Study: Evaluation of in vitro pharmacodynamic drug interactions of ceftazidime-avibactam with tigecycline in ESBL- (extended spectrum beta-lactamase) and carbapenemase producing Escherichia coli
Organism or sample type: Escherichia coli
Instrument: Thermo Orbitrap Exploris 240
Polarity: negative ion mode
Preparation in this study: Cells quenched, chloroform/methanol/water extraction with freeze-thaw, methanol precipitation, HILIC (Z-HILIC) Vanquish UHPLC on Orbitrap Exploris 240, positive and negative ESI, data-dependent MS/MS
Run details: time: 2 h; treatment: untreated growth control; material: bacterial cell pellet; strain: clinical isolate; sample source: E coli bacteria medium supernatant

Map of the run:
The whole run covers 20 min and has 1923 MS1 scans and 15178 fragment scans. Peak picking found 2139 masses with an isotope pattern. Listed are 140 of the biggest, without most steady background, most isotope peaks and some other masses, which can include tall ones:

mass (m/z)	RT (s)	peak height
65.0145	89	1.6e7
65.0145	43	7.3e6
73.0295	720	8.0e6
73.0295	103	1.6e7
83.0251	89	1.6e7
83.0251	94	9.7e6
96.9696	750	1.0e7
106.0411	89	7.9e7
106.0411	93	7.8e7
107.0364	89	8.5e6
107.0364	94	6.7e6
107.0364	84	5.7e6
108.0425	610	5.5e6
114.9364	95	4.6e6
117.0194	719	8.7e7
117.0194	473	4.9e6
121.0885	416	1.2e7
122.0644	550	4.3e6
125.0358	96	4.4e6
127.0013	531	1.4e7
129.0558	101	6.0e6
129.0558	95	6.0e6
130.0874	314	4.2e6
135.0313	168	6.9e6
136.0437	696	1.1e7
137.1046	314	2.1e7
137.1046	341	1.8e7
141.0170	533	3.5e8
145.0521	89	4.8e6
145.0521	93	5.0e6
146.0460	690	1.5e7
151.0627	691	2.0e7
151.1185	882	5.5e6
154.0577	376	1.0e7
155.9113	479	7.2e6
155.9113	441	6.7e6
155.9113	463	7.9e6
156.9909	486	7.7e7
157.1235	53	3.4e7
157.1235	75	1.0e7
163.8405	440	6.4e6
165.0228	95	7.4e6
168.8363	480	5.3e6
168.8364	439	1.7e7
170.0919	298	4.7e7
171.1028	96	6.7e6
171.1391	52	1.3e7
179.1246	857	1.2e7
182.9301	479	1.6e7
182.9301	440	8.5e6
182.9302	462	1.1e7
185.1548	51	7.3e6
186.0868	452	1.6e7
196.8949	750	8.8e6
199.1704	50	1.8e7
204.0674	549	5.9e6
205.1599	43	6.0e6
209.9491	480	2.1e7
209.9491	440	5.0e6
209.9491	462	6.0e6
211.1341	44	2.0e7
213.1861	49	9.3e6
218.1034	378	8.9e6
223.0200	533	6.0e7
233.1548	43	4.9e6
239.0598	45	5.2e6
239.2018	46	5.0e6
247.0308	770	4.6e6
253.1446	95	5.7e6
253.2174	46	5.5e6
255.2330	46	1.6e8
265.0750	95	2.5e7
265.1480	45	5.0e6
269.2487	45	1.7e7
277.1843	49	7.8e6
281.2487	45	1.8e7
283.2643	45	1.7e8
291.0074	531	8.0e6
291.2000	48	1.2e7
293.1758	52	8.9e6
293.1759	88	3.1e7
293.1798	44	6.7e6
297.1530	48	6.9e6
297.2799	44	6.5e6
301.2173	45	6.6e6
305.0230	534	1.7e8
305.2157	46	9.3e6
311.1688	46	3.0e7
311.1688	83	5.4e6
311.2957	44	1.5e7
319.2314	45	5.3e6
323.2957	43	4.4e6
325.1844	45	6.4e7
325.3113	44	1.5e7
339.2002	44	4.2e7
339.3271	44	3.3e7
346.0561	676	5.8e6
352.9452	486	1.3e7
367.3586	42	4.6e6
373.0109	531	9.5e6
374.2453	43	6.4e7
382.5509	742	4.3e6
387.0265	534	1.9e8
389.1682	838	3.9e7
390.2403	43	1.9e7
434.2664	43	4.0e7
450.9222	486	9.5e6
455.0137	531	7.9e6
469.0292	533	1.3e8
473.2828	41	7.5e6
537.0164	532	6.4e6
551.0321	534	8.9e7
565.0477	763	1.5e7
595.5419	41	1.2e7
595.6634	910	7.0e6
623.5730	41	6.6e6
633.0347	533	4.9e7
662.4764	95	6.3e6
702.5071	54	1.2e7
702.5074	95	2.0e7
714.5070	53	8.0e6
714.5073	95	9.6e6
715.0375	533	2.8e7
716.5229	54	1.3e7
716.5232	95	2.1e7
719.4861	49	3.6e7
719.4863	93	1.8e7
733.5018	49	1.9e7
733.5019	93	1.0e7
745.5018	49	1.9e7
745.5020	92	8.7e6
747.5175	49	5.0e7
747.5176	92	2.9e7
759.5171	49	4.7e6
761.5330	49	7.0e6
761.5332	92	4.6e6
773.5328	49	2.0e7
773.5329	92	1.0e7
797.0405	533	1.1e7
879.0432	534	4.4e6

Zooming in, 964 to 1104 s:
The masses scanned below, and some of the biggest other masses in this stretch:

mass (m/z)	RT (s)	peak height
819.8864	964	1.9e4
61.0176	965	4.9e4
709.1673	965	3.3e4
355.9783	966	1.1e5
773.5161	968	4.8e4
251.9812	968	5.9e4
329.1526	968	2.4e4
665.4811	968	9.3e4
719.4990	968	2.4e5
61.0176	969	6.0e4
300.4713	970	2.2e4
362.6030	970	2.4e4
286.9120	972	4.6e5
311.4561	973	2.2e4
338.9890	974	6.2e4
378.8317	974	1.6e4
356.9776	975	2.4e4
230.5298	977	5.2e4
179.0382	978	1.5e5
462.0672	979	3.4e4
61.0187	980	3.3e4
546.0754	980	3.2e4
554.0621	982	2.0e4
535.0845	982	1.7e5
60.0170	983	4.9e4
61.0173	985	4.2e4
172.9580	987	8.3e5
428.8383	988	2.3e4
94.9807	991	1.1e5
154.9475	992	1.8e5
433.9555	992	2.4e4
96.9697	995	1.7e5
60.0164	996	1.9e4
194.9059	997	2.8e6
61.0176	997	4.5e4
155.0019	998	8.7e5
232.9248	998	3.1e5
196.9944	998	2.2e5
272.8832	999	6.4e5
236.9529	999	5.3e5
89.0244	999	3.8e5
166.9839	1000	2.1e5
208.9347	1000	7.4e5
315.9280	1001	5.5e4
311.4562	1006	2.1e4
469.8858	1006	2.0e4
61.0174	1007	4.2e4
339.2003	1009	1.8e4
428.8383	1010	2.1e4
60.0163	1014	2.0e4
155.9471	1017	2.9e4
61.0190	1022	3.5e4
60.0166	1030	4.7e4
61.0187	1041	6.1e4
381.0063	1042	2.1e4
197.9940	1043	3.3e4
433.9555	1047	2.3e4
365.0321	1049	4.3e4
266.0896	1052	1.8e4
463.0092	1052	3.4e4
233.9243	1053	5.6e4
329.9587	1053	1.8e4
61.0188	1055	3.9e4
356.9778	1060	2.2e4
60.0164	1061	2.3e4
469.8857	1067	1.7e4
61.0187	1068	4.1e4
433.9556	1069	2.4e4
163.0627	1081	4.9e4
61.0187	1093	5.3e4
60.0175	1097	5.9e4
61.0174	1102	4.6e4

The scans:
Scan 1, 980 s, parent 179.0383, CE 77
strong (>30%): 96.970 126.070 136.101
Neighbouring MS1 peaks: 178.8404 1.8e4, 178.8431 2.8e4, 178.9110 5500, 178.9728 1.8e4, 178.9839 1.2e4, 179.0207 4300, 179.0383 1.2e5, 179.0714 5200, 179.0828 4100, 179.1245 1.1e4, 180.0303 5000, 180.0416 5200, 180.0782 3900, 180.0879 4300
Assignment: Best ion formula, uncertain: C6H11O4S-. A better scan would help confirm this. Much of the strong signal is not assigned to this ion.

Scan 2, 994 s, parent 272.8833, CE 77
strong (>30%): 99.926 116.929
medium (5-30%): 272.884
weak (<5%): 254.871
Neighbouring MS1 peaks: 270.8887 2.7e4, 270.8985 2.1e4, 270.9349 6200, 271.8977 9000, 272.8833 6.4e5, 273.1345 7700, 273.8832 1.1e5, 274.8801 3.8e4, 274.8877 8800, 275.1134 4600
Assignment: Likely inorganic or metal-containing ion. A better scan would help confirm this.

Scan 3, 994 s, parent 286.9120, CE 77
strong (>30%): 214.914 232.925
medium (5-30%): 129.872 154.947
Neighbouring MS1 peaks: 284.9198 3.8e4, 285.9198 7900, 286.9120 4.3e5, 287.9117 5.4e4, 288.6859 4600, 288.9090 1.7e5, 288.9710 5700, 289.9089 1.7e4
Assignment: Likely inorganic or metal-containing ion. A better scan would help confirm this.

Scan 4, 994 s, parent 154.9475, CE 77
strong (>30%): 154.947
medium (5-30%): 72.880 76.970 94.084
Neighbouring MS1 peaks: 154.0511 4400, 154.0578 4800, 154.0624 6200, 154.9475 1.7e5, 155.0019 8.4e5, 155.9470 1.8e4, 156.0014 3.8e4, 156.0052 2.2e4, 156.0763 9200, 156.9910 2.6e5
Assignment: The ion is C2H3O4S2-. A better scan would help confirm this. The spectrum may be mixed.
Peaks: m/z 76.970 CHO2S- (loss of CH2O2S); m/z 154.947 precursor

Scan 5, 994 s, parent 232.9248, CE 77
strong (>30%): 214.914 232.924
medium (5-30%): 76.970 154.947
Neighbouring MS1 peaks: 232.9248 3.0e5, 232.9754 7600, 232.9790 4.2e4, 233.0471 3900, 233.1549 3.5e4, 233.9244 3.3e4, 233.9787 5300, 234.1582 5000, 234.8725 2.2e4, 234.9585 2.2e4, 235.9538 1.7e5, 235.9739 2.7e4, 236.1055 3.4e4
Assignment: Likely inorganic or metal-containing ion.

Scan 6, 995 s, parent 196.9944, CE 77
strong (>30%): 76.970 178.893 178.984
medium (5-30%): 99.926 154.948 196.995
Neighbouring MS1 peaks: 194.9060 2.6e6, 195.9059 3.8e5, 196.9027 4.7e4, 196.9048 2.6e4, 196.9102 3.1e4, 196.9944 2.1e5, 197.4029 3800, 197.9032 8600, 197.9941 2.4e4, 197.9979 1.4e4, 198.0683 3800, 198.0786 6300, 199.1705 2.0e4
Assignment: Likely inorganic or metal-containing ion.

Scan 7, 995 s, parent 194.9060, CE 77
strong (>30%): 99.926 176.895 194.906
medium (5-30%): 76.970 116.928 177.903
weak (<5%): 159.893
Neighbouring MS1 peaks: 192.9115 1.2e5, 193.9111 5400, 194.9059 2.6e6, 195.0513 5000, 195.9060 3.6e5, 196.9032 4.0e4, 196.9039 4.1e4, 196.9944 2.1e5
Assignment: Likely inorganic or metal-containing ion.

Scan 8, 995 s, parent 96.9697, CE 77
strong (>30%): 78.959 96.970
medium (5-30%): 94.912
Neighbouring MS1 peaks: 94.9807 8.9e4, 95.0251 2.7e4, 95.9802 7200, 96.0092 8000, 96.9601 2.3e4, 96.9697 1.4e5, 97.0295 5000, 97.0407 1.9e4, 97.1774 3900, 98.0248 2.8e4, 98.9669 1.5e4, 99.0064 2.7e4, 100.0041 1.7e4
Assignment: Best ion formula, uncertain: CH2ClO3-. A better scan would help confirm this.
Peaks: m/z 78.959 CClO2- (loss of H2O); m/z 96.970 precursor
Chance of each structure for CH3ClO3 [M-H]-: chloromethanetriol, OC(O)(O)Cl: 0.11; something else: 0.89

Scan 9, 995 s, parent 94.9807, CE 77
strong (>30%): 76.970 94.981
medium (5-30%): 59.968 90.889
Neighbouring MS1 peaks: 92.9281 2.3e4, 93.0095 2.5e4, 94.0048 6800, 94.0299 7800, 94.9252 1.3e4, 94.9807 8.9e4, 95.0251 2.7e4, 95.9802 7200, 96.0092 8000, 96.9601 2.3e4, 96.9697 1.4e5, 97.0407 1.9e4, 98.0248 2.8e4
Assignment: Best ion formula, uncertain: CH3O3S-.
Peaks: m/z 76.970 CHO2S- (loss of H2O); m/z 94.981 precursor
Chance of each structure for CH4O3S [M-H]-: Methanesulfonic acid, CS(=O)(=O)O: 0.28; something else: 0.72

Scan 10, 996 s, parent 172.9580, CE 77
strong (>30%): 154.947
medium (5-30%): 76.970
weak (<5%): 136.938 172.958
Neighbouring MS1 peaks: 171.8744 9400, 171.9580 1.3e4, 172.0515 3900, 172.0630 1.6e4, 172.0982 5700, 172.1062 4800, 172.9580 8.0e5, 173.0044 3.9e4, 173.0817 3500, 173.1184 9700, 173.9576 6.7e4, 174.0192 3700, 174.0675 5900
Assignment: Best ion formula, uncertain: C2H5O5S2-. This ion alone may not settle the call.
Peaks: m/z 76.970 CHO2S- (loss of CH4O3S); m/z 154.947 C2H3O4S2- (loss of H2O); m/z 172.958 precursor

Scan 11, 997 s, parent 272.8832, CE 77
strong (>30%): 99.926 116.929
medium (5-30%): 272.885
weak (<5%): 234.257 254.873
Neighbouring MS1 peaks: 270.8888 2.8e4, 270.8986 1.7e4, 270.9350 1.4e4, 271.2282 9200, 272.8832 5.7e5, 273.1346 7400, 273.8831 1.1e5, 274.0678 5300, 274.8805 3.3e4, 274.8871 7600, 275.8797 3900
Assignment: Likely inorganic or metal-containing ion. A better scan would help confirm this.

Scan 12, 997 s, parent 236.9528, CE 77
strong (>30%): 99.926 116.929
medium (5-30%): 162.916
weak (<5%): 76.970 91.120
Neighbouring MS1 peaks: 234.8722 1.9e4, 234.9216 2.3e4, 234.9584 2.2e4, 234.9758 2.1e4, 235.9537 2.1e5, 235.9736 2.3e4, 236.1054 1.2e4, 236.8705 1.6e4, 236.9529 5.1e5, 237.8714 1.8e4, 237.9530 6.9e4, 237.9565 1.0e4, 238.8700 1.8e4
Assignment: Likely inorganic or metal-containing ion. A better scan would help confirm this.

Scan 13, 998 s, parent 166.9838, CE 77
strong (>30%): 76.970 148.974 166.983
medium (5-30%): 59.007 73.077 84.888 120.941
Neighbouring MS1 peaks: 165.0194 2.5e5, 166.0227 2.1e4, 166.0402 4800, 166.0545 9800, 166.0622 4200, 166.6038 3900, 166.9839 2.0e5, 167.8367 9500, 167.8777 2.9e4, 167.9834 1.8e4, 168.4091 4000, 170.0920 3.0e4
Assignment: Likely inorganic or metal-containing ion.

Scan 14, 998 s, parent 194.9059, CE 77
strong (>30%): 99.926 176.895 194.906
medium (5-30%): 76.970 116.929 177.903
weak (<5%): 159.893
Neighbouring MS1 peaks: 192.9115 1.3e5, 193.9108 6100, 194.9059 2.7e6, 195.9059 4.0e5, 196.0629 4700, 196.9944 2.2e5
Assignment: Likely inorganic or metal-containing ion.

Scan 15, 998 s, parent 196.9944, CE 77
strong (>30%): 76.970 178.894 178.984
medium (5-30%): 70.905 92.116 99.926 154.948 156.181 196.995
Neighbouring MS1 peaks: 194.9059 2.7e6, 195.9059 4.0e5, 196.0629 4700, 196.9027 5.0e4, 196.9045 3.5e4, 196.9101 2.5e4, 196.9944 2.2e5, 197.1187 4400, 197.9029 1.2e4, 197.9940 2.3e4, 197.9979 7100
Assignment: Likely inorganic or metal-containing ion.

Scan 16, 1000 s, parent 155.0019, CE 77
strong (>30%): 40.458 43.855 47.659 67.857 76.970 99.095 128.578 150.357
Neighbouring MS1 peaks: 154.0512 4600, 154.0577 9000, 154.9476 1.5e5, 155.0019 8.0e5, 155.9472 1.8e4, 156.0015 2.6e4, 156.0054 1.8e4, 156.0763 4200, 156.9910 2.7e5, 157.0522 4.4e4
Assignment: The ion is C3H7O5S-. A better scan would help confirm this.

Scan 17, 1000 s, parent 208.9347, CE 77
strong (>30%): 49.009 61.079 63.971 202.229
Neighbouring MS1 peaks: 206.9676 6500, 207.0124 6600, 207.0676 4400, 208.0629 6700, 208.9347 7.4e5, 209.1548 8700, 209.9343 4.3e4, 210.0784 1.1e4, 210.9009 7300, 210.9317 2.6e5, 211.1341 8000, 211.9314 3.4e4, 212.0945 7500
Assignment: Best ion formula, uncertain: C5H3Cl2N2OS-. A better scan would help confirm this.

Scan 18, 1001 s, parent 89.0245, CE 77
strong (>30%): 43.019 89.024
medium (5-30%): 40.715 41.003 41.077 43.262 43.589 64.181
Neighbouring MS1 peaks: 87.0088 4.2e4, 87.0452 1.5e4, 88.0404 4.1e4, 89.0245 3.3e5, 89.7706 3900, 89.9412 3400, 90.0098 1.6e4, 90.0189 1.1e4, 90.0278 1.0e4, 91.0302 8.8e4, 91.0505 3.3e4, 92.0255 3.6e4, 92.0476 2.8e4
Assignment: The ion is C3H5O3-.
Peaks: m/z 41.003 C2HO- (loss of CH4O2); m/z 43.019 C2H3O- (loss of CH2O2); m/z 89.024 precursor

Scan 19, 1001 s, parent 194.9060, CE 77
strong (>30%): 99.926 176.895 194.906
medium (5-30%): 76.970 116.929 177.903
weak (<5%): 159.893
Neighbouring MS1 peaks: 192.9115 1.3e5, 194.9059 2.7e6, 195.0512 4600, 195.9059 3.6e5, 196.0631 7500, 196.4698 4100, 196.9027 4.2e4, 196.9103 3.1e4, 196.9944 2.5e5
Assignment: Likely inorganic or metal-containing ion.

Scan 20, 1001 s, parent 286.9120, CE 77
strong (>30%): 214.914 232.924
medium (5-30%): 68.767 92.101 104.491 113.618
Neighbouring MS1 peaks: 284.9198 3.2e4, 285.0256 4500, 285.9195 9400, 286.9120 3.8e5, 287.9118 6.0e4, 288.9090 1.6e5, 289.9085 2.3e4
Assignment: Likely inorganic or metal-containing ion. A better scan would help confirm this.

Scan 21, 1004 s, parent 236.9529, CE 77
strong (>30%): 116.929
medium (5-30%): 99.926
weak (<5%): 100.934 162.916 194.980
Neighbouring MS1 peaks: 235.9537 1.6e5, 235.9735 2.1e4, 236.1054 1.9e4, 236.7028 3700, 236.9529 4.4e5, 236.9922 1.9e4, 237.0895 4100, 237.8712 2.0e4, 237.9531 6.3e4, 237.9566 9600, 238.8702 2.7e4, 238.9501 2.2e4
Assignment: Likely inorganic or metal-containing ion. A better scan would help confirm this.

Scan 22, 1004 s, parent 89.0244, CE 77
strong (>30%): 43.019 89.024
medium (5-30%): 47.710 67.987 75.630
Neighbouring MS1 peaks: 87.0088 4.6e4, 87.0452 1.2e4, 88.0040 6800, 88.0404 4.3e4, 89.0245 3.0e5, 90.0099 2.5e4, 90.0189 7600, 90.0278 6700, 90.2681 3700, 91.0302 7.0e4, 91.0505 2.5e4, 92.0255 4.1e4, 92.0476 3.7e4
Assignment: The ion is C3H5O3-. A better scan would help confirm this.
Peaks: m/z 43.019 C2H3O- (loss of CH2O2); m/z 89.024 precursor

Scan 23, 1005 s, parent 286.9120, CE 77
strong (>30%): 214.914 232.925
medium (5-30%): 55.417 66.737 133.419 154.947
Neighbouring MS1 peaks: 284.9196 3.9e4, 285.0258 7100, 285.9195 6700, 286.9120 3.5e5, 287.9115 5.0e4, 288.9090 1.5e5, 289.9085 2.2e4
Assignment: Likely inorganic or metal-containing ion. A better scan would help confirm this.

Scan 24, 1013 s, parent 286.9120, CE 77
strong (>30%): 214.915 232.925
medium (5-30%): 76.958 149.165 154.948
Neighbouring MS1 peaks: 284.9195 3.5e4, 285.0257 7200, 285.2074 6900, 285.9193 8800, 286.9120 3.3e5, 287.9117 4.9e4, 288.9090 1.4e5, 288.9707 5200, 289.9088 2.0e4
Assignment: Likely inorganic or metal-containing ion. A better scan would help confirm this.

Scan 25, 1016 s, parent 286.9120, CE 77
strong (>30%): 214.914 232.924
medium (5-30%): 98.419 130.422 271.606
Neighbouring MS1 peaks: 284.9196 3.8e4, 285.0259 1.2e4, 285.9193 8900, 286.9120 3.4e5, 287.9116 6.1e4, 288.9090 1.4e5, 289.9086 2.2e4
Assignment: Likely inorganic or metal-containing ion. A better scan would help confirm this.

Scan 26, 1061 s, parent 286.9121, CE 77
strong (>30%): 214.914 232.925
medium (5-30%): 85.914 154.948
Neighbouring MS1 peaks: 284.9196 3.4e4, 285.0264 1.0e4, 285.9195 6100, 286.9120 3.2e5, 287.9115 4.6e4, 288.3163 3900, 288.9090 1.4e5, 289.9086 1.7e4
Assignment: Likely inorganic or metal-containing ion. A better scan would help confirm this.

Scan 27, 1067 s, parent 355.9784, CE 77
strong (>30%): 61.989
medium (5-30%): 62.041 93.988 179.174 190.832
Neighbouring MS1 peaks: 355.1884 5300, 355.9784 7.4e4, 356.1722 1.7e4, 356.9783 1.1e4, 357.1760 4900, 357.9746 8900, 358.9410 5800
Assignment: Ranked ion formulas (unconfirmed): C14H5ClF2NO6- 0.94.

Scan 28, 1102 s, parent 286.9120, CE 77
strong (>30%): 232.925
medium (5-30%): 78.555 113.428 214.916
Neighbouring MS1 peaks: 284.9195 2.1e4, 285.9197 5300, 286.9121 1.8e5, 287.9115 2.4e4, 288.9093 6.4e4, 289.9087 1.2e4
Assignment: Likely inorganic or metal-containing ion. A better scan would help confirm this.

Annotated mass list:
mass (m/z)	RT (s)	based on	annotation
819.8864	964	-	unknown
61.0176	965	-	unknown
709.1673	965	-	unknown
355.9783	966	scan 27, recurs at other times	unknown (perhaps background, or a peak's tail)
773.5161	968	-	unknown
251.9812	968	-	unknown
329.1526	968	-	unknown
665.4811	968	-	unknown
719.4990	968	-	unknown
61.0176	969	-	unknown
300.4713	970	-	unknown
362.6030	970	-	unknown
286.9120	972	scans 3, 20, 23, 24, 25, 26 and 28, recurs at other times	probably an inorganic or metal-containing ion (perhaps background, or a peak's tail)
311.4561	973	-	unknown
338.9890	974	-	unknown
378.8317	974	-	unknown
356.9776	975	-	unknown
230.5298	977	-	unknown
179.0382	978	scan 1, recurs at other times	tentatively C6H11O4S- (the spectrum may be mixed) (perhaps background, or a peak's tail)
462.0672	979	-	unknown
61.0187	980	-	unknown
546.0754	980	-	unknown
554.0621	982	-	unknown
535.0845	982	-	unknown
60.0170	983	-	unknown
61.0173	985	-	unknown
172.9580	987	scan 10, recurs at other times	tentatively C2H5O5S2- (perhaps background, or a peak's tail)
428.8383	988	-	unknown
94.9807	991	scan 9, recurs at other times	tentatively CH3O3S- (perhaps background, or a peak's tail)
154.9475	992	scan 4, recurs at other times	probably C2H3O4S2- (the spectrum may be mixed) (perhaps background, or a peak's tail)
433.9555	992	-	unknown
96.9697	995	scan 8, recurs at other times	tentatively CH2ClO3- (perhaps background, or a peak's tail)
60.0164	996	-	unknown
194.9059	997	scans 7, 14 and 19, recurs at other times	probably an inorganic or metal-containing ion (perhaps background, or a peak's tail)
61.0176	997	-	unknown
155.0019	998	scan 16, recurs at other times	probably C3H7O5S- (perhaps background, or a peak's tail)
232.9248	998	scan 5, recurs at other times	probably an inorganic or metal-containing ion (perhaps background, or a peak's tail)
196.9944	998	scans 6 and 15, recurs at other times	probably an inorganic or metal-containing ion (perhaps background, or a peak's tail)
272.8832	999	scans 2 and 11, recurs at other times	probably an inorganic or metal-containing ion (perhaps background, or a peak's tail)
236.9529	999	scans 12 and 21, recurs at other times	probably an inorganic or metal-containing ion (perhaps background, or a peak's tail)
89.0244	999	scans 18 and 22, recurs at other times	C3H5O3- (perhaps background, or a peak's tail)
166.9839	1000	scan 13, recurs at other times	probably an inorganic or metal-containing ion (perhaps background, or a peak's tail)
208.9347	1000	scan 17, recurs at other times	tentatively C5H3Cl2N2OS- (perhaps background, or a peak's tail)
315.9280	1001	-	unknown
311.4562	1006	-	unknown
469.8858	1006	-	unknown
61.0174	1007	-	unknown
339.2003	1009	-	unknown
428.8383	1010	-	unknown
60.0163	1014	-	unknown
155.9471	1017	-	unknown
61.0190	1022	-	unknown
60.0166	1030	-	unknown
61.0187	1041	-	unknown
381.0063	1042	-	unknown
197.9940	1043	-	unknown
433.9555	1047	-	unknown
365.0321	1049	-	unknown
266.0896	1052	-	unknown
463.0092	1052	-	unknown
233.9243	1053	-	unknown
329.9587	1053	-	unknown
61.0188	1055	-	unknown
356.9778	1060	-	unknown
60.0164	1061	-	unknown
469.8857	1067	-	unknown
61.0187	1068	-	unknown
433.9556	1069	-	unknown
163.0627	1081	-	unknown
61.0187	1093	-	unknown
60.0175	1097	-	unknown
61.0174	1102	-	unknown